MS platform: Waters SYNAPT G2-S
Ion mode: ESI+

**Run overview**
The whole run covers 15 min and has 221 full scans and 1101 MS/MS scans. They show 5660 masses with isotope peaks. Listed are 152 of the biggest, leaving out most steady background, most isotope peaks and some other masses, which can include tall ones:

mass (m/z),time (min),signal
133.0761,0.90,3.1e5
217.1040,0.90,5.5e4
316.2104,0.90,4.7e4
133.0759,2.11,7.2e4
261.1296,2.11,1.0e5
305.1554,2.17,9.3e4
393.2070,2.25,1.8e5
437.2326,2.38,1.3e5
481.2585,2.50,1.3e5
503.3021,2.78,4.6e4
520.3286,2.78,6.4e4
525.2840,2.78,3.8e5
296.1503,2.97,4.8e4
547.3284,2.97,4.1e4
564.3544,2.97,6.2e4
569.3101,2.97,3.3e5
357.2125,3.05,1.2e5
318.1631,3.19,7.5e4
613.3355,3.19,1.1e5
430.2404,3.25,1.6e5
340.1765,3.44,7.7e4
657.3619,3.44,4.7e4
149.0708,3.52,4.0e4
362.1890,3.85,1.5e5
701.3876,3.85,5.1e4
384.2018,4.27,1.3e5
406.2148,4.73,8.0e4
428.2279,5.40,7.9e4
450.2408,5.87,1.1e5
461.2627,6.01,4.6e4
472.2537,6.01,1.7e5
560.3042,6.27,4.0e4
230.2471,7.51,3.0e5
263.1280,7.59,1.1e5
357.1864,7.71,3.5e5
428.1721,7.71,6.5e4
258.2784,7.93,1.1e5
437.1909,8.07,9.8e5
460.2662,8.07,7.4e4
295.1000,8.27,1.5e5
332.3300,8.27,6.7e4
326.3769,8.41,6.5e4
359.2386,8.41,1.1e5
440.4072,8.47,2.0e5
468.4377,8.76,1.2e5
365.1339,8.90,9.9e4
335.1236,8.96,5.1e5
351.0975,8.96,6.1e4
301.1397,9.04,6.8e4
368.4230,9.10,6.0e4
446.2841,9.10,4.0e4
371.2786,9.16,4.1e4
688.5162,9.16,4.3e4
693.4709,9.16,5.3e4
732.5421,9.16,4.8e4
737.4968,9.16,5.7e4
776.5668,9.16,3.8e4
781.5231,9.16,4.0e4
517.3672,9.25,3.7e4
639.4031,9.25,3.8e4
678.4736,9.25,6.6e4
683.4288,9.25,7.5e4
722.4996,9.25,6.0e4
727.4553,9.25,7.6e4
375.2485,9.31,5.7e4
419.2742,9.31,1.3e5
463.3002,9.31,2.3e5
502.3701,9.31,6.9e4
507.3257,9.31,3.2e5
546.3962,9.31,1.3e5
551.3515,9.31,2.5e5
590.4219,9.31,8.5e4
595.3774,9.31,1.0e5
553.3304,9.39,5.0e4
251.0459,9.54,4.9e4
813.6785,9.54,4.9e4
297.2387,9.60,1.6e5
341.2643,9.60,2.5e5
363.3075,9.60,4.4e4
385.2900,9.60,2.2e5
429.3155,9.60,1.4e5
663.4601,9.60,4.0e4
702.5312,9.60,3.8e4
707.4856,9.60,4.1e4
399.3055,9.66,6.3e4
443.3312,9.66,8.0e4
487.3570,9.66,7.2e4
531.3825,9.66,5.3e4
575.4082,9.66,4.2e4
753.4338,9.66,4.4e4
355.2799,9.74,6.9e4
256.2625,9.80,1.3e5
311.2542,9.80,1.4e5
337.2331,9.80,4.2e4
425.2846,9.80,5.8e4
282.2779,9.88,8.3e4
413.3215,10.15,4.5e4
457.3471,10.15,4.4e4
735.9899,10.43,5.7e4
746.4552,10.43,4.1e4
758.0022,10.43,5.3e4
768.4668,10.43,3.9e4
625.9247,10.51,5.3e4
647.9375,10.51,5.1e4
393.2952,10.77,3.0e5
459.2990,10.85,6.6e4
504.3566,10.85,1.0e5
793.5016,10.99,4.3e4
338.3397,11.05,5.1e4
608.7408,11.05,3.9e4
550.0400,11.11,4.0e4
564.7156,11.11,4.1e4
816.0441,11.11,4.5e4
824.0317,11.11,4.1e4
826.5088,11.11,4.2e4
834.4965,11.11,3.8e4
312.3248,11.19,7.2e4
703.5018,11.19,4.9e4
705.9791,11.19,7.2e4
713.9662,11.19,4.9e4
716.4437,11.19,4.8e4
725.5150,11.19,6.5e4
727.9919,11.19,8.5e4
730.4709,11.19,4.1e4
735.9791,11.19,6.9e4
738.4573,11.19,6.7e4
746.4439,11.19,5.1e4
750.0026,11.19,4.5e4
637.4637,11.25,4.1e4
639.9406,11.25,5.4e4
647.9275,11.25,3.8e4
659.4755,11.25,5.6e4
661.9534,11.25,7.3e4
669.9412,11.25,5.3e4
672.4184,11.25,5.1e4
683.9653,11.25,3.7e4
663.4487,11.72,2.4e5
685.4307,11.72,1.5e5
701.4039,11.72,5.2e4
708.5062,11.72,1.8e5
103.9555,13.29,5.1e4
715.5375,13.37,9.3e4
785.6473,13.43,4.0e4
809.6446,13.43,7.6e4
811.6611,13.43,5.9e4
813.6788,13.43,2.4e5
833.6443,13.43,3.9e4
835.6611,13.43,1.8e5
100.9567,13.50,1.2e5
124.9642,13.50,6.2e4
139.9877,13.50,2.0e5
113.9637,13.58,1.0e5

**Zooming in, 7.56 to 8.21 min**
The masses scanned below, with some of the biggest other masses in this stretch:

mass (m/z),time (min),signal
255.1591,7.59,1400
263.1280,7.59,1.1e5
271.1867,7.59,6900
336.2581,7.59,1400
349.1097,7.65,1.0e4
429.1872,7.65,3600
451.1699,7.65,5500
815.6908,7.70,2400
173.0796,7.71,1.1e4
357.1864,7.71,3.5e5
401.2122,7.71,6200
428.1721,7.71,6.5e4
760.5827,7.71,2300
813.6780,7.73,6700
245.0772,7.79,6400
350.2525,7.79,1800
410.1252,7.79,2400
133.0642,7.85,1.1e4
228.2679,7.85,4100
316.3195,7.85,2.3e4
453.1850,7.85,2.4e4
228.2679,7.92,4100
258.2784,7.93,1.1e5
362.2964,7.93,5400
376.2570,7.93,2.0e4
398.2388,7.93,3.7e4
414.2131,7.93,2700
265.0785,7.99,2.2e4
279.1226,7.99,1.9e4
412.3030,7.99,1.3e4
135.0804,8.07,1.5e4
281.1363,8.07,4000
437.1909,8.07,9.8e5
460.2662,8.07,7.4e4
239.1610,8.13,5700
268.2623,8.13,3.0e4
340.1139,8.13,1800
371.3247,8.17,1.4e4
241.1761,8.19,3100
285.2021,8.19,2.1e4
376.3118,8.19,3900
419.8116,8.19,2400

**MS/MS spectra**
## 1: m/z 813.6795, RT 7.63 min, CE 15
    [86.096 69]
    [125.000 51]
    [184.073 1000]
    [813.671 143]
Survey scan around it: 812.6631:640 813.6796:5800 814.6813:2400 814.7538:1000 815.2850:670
Lipid: SM 42:2;O2 (C47H93N2O6P, [M+H]+).
Peak formulas, by exact mass:
- 86.096 C5H12N+
- 125.000 C2H6O4P+
- 184.073 C5H15NO4P+

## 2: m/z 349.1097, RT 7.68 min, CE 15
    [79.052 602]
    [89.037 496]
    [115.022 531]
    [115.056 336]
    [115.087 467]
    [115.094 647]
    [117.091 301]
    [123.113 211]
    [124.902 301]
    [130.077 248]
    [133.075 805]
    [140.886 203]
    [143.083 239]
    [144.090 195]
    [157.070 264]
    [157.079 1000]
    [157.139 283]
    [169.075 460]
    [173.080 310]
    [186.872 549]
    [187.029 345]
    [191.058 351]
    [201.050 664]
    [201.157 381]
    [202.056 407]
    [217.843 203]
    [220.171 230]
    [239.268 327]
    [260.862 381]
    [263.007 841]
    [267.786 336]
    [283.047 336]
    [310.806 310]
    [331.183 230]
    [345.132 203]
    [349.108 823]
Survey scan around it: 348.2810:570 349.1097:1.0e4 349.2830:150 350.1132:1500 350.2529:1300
Neutral losses: C6H8O6 to 173.080.

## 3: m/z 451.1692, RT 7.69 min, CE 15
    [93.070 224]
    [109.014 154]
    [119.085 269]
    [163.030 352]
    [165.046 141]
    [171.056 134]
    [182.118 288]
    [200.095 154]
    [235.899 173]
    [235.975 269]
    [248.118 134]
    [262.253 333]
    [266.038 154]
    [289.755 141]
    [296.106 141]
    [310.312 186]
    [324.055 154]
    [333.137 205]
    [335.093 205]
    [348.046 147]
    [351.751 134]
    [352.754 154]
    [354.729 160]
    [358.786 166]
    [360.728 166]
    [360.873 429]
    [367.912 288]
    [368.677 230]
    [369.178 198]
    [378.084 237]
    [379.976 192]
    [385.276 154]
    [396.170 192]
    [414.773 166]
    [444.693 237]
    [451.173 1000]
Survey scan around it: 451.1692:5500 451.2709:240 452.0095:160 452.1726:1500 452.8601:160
No annotation.

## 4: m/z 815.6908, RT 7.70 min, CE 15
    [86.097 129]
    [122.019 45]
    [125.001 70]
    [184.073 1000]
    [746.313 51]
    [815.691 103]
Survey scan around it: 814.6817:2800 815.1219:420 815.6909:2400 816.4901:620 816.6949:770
Likely the lipid SM 42:2;O2 (C47H93N2O6P, [M+H]+). What was isolated is the M+2 isotope of that ion. Estimated probability 0.85. The spectrum may be mixed.

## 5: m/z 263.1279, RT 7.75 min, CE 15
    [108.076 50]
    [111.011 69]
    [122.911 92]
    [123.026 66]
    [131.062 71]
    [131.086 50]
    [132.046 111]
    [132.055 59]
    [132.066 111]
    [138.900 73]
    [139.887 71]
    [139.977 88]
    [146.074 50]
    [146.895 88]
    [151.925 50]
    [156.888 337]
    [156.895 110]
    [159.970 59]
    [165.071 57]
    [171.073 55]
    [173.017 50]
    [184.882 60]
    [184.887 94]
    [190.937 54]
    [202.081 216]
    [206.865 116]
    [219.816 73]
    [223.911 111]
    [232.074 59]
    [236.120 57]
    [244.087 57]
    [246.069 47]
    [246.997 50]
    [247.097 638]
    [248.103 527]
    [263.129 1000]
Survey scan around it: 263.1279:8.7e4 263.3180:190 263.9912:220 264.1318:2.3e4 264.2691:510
Unknown.

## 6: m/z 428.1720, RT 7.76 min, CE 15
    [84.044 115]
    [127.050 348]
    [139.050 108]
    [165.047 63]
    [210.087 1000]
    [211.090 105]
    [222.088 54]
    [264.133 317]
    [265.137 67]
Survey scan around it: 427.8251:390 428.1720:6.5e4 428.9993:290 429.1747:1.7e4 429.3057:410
No annotation.

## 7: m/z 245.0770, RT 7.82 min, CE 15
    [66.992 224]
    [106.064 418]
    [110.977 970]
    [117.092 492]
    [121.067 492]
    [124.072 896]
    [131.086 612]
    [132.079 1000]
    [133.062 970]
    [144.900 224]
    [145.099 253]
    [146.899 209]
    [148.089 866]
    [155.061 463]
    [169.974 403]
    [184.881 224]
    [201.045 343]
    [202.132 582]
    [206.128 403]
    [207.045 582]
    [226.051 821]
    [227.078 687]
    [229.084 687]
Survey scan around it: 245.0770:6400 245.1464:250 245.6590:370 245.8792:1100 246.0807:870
Unknown.

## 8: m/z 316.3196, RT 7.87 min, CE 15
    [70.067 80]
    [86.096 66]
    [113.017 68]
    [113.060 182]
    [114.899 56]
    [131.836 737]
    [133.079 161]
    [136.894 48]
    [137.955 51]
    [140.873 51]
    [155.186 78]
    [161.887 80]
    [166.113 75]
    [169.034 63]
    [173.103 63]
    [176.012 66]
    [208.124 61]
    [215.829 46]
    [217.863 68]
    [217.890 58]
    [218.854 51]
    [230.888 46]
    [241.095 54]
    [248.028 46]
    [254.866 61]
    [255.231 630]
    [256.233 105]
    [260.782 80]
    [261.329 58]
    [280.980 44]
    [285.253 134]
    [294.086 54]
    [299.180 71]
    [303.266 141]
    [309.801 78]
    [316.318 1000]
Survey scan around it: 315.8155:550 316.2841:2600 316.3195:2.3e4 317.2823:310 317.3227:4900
Not annotated.

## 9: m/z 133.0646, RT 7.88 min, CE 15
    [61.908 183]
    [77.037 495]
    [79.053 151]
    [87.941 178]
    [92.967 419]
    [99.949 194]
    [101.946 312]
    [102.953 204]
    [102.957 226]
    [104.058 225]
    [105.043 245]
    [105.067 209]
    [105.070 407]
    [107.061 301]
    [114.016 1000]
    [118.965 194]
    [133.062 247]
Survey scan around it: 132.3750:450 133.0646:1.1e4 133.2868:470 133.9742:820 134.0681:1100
Tentative composition C9H9O+. This spectrum alone may not be enough to confirm it. Some main peaks are unassigned, so the spectrum may be mixed.

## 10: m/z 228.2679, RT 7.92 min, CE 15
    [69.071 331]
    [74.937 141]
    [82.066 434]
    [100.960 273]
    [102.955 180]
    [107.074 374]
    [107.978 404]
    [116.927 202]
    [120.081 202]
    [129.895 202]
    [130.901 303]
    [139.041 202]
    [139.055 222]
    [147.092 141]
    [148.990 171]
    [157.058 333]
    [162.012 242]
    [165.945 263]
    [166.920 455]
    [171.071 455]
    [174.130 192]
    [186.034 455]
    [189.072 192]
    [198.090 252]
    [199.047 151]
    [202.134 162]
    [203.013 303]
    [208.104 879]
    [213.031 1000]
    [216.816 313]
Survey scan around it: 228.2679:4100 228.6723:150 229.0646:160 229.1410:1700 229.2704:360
No annotation.

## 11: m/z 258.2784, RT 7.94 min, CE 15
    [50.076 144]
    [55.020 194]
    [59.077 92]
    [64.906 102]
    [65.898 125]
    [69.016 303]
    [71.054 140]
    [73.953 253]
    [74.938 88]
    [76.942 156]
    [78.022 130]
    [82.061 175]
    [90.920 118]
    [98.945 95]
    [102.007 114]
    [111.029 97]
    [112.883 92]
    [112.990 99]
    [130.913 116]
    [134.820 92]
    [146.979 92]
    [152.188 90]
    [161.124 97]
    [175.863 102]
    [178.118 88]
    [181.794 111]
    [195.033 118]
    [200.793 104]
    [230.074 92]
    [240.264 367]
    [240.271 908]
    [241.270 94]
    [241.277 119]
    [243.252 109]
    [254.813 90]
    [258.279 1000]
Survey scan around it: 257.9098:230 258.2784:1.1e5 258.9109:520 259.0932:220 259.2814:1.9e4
Tentative composition C16H36NO+. Some main peaks are unassigned, so the spectrum may be mixed.

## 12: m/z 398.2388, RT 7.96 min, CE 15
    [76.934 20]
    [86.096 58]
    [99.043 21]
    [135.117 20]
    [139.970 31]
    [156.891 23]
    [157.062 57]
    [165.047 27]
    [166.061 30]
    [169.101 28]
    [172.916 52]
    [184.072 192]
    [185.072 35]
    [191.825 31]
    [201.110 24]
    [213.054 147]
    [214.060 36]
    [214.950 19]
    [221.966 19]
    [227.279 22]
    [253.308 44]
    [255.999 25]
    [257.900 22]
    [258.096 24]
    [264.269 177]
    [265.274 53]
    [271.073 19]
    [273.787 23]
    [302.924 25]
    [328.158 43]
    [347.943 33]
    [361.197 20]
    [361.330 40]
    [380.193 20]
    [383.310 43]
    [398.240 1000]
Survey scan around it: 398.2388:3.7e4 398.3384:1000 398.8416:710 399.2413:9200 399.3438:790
Not annotated.

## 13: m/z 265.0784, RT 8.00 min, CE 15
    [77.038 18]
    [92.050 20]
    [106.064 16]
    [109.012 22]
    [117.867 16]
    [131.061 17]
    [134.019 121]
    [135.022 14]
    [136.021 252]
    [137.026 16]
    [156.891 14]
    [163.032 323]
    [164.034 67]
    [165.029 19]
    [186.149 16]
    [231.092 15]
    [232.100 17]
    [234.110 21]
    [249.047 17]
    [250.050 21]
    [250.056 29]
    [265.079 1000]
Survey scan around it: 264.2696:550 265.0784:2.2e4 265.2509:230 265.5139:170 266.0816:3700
Candidate ion formulas, none certain: C16H13N2S+ 0.77. The first would be C16H12N2S as [M+H]+. If C16H13N2S+: fragment formulas: 249.047 C15H9N2S+, 231.092 C16H11N2+, 163.032 C8H7N2S+, 136.021 C7H6NS+, 131.061 C8H7N2+, 109.012 C6H5S+, 92.050 C6H6N+, 77.038 C6H5+.

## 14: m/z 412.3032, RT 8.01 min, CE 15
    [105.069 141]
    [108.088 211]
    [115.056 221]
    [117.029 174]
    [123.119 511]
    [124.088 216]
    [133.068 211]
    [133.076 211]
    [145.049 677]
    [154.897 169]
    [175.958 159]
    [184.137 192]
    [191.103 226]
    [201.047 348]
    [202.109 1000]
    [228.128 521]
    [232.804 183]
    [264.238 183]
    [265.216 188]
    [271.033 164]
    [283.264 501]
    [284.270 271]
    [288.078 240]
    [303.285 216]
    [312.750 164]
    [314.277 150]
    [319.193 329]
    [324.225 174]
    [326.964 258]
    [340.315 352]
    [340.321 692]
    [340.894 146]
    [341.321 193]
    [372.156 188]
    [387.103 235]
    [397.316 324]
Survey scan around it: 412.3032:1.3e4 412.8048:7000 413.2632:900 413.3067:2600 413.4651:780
Neutral losses: C5H7NO3 to 283.264.

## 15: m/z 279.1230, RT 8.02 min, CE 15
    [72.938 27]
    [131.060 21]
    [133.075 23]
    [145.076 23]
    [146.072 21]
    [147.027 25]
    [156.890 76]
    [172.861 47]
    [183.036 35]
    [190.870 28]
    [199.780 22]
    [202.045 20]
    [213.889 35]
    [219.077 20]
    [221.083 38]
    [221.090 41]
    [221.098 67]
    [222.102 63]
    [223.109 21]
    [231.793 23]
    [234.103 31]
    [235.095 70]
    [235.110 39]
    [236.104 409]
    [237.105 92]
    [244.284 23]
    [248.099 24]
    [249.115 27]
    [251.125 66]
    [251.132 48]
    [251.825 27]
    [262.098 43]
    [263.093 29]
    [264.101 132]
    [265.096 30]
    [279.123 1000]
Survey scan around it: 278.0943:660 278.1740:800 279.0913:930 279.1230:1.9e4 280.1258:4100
Tentative composition C16H15N4O+.

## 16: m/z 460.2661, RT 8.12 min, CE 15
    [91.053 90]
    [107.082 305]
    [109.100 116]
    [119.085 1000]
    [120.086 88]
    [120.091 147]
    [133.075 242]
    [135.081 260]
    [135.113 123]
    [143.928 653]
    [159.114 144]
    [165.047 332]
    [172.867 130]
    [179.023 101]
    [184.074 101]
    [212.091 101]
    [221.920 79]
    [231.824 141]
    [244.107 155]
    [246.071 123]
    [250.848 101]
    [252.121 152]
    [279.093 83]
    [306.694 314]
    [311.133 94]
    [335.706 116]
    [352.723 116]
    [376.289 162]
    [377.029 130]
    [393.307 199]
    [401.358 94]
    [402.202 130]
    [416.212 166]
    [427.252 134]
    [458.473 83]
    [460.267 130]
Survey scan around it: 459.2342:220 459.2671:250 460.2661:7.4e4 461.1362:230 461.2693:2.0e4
Tentative composition C26H38NO6+. This scan alone may not settle the call. Some main peaks are unassigned, so the spectrum may be mixed.

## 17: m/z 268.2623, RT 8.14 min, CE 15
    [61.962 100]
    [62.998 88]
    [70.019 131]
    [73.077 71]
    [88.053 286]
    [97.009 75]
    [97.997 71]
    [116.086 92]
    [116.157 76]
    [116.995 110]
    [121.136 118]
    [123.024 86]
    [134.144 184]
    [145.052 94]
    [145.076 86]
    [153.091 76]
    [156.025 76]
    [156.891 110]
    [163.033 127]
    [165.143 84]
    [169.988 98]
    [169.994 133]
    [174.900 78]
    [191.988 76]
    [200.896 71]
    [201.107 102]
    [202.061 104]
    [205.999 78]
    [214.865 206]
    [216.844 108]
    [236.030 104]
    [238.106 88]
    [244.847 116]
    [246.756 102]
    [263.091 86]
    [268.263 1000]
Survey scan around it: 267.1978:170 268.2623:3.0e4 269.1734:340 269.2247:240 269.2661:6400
Unassigned.

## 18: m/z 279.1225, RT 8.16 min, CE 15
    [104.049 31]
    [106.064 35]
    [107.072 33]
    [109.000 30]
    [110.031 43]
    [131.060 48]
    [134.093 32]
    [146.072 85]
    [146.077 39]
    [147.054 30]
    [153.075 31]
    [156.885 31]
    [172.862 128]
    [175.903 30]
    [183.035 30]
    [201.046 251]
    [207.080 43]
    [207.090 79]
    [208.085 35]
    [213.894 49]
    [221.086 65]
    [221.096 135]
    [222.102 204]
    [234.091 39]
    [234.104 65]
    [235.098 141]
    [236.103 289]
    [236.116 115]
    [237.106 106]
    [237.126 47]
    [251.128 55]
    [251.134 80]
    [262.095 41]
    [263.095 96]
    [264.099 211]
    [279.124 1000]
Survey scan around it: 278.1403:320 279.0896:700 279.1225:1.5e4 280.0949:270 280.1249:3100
Neutral losses: CO to 251.128.

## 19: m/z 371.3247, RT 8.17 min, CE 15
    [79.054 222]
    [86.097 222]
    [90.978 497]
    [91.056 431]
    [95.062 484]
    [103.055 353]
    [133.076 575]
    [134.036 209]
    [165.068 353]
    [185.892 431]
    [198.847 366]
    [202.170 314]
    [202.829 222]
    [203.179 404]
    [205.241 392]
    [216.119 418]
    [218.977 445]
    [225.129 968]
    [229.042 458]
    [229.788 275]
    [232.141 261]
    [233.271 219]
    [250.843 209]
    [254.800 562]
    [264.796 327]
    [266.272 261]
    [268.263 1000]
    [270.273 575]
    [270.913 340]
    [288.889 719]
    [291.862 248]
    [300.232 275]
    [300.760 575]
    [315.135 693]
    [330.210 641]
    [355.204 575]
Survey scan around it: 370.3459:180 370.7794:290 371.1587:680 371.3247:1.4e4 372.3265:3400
Unknown.

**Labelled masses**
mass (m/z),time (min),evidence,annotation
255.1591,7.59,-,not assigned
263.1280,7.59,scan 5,not assigned
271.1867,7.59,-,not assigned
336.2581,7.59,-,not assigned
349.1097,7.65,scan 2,not assigned
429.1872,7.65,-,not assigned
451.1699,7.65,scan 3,not assigned
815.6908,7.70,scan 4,perhaps an isotope peak of C47H94N2O6P+
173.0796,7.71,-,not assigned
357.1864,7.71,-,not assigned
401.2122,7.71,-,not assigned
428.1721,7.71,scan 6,not assigned
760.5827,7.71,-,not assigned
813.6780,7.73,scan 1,"SM 42:2;O2, C47H93N2O6P [M+H]+"
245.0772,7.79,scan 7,not assigned
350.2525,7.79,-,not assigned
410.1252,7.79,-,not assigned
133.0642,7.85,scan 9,tentatively C9H9O+ (the spectrum may be mixed)
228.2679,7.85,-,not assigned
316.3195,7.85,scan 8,not assigned
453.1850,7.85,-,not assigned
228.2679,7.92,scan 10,not assigned
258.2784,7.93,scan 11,tentatively C16H36NO+ (the spectrum may be mixed)
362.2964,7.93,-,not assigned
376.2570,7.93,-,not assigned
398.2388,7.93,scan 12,not assigned
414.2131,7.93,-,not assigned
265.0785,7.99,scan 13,not assigned
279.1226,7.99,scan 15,tentatively C16H15N4O+
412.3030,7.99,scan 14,not assigned
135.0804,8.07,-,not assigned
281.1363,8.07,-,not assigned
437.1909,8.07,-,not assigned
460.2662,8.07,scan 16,tentatively C26H38NO6+ (the spectrum may be mixed)
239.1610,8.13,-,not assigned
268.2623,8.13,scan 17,not assigned
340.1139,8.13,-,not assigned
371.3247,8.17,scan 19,not assigned
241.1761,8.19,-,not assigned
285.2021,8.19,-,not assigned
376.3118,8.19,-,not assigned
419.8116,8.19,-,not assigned